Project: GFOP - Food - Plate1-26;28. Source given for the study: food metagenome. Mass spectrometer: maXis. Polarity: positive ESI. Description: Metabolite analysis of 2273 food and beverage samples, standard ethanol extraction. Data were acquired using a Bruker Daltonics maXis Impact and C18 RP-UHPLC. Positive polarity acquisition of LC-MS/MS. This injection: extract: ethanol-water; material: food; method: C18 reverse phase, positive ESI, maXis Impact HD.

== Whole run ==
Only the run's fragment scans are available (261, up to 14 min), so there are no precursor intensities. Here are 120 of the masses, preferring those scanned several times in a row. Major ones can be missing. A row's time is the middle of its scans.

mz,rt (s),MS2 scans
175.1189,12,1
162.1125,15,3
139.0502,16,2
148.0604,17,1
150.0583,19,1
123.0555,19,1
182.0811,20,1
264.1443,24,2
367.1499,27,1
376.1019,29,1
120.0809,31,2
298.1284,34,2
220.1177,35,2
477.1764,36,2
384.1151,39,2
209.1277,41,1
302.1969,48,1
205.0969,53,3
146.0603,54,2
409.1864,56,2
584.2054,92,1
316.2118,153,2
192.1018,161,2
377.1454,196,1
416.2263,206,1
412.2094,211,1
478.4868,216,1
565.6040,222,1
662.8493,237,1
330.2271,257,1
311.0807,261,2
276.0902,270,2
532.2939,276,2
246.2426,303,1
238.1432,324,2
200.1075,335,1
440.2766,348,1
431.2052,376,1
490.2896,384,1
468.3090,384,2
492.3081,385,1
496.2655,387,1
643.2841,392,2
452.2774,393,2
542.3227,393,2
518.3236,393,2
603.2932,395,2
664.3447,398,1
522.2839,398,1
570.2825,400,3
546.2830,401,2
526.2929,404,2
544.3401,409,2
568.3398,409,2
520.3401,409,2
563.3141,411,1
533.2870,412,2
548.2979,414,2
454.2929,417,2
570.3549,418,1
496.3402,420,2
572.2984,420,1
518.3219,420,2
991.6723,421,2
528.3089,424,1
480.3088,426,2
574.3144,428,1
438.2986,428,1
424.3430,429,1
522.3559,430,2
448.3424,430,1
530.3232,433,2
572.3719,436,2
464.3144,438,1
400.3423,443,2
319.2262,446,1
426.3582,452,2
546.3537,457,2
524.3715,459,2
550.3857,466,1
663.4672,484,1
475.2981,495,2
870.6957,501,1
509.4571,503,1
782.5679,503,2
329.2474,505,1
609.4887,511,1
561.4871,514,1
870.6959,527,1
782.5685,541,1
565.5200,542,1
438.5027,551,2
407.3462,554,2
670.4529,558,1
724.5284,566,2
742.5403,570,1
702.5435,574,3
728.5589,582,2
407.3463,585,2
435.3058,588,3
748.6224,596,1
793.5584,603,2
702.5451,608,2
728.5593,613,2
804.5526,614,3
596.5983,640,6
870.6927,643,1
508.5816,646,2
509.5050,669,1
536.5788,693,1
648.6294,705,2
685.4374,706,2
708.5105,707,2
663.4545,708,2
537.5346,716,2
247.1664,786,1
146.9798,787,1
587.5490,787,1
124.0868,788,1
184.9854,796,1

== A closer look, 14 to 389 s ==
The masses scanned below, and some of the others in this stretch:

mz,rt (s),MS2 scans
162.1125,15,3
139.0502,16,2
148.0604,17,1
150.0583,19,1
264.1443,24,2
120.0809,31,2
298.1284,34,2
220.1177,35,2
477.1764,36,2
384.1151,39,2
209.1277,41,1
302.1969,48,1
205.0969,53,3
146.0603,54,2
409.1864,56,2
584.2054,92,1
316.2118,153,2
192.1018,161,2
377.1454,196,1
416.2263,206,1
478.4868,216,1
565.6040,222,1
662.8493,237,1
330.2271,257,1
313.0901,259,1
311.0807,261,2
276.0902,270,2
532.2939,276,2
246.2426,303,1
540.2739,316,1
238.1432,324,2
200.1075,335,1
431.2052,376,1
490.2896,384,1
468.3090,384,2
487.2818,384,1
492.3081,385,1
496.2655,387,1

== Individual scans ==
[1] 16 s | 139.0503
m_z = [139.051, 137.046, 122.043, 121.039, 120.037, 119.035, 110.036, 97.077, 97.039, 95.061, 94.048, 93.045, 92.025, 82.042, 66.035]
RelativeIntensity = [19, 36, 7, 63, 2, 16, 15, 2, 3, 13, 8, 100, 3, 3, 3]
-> [M+H]+ of C6H6N2O2, probably Urocanic acid, O=C(O)C=Cc1cnc[nH]1. Confidence 0.83.
Candidates for C6H6N2O2 [M+H]+, with the chance of each: Urocanic acid, O=C(O)C=Cc1cnc[nH]1: 83% | 2-(1H-pyrimidin-6-ylidene)acetic acid, O=C(O)C=C1C=CN=CN1: 6% | not listed: 11%

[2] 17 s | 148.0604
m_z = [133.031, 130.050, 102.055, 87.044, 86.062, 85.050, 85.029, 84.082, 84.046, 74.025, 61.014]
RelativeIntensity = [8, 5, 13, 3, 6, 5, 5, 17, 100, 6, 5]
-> The ion is C5H10NO4+. This ion alone may not settle the call.

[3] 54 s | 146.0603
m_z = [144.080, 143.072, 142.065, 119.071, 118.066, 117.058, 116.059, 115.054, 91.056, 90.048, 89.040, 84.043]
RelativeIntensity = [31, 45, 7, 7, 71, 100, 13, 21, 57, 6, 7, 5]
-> Ion formula probably C9H8NO+. A better scan would help confirm this. Confidence 0.60.

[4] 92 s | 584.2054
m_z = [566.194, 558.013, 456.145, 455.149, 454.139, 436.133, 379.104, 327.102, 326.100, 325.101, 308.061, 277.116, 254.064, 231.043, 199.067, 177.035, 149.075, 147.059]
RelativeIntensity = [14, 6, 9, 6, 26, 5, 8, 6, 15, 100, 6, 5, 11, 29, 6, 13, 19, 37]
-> Ion formula probably C21H38N5O10S2+. Confidence 0.52.

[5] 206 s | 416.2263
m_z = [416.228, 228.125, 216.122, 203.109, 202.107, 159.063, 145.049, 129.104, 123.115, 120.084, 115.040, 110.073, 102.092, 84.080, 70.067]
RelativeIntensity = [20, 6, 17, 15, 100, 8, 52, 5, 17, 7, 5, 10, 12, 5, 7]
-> Ion formula probably C20H34NO8+. A better scan would help confirm this.

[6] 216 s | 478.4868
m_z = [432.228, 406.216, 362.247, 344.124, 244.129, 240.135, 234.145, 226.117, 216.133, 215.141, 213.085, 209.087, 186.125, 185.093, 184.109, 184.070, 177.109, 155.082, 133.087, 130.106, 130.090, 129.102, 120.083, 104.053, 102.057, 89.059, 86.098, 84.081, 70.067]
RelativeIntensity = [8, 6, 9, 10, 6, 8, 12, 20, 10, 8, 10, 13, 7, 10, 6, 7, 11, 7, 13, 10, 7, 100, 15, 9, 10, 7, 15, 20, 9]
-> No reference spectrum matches. No formula scored well. Fragments with one fitting formula: 155.082 C7H11N2O2+, 84.081 C5H10N+.

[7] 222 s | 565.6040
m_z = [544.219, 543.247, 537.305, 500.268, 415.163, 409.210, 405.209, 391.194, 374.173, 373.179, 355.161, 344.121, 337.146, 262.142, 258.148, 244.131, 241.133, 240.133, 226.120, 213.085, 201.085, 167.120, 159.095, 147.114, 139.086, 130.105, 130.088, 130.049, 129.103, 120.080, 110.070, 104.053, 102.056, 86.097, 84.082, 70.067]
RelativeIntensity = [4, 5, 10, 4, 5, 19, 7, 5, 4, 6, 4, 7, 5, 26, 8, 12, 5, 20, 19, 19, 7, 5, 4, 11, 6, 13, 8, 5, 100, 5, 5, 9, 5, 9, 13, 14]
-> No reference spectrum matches. No formula scored well. Fragments with one fitting formula: 129.103 C6H13N2O+, 86.097 C5H12N+, 84.082 C5H10N+.

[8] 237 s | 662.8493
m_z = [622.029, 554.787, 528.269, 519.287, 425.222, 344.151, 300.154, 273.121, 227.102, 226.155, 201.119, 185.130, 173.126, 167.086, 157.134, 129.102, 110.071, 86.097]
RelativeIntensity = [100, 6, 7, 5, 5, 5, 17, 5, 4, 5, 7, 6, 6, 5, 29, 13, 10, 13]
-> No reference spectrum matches. No formula scored well. Fragments with one fitting formula: 157.134 C8H17N2O+, 129.102 C6H13N2O+, 110.071 C5H8N3+, 86.097 C5H12N+.

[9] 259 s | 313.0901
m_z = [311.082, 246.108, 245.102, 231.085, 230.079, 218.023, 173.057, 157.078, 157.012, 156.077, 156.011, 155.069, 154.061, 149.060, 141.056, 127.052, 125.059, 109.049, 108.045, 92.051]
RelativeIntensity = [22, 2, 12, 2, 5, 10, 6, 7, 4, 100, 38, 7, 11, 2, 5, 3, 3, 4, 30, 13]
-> Ion formula probably C12H18NaO8+. A better scan would help confirm this.

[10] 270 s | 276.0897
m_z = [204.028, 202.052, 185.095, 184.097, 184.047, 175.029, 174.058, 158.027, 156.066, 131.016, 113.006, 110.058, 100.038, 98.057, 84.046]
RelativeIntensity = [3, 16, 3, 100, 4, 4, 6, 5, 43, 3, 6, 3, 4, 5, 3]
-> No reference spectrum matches. Candidate ion formulas, none certain: C11H18NO5S+, score 0.18. Fragments with one fitting formula: 156.066 C7H10NO3+.

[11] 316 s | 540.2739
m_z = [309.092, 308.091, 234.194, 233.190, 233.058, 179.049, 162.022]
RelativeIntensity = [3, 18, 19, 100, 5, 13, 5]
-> Ion C26H42N3O7S+, likely [M+H]+ of C26H41N3O7S; structure open. Confidence 0.70.

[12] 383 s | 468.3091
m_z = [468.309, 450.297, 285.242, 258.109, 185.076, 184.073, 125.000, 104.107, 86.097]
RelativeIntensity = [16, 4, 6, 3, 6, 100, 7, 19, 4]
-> lysophosphatidylcholine; LPC 14:0; C22H46NO7P; [M+H]+.

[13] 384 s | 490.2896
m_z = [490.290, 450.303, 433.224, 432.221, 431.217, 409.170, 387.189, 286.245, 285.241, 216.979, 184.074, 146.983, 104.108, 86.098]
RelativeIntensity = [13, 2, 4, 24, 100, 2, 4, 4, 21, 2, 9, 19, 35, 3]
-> Appears at about the same time as scan 12, and together they fit one molecule, C22H46NO7P, as [M+H]+ there and [M+Na]+ here. A weak lead: LPC 14:0, C22H46NO7P, [M+Na]+. A better scan would help confirm this. Confidence 0.67.

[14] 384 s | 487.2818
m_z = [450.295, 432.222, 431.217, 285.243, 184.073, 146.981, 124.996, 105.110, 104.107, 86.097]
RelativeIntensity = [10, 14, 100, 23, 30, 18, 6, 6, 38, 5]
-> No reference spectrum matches. No formula scored well. Fragments with one fitting formula: 104.107 C5H14NO+, 86.097 C5H12N+.

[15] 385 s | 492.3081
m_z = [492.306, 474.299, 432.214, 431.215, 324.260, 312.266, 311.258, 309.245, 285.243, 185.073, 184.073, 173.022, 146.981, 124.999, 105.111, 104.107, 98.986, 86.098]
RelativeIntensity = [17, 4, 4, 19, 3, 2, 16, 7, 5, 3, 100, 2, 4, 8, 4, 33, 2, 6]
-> A weak lead: LPC 16:2, C24H46NO7P, [M+H]+. Confidence 0.51.

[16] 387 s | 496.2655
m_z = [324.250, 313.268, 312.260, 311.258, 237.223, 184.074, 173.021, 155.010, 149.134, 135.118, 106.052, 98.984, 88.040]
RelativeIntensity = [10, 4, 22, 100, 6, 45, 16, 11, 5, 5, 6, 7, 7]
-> A weak lead: LPS 16:1, C22H42NO9P, [M+H]+. Confidence 0.64.

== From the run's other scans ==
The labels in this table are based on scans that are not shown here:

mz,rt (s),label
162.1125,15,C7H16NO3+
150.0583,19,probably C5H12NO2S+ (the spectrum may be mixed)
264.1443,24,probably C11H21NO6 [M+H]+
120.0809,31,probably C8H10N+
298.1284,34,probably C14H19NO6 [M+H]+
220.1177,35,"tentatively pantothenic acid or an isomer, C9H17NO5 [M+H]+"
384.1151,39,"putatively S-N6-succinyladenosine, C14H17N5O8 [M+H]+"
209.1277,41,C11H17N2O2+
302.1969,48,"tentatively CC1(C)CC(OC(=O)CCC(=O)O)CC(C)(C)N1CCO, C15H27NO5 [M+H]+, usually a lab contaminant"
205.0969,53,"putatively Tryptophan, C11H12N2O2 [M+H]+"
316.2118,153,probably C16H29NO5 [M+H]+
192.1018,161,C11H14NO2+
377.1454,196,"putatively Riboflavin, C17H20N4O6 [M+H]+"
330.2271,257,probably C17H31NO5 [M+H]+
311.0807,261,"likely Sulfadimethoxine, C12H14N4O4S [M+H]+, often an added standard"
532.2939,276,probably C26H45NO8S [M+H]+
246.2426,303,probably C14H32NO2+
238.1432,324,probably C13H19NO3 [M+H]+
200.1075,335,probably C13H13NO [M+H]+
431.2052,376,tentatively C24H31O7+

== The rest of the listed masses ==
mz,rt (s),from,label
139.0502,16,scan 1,"likely Urocanic acid, C6H6N2O2 [M+H]+"
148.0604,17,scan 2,probably C5H10NO4+
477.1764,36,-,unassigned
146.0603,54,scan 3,tentatively C9H8NO+
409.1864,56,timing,probably [2M+H]+ of the molecule that gives 205.0969 (putatively Tryptophan)
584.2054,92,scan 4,tentatively C21H38N5O10S2+
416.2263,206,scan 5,tentatively C20H34NO8+
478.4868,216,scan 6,unassigned
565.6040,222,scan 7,unassigned
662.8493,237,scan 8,unassigned
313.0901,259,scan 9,tentatively C12H18NaO8+
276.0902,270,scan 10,unassigned
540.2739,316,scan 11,probably C26H41N3O7S [M+H]+
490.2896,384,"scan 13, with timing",probably [M+Na]+ of the molecule that gives 468.3090 (LPC 14:0)
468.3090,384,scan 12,"LPC 14:0, C22H46NO7P [M+H]+"
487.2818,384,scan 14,unassigned
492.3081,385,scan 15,"tentatively LPC 16:2, C24H46NO7P [M+H]+"
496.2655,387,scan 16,"tentatively LPS 16:1, C22H42NO9P [M+H]+"

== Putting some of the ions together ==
- At 53 s, 2 masses probably come from one molecule, putatively Tryptophan (C11H12N2O2): 205.0969 [M+H]+ and 409.1864 [2M+H]+.
- At 384 s, 2 masses probably come from one molecule, LPC 14:0 (C22H46NO7P): 468.3090 [M+H]+ and 490.2896 [M+Na]+.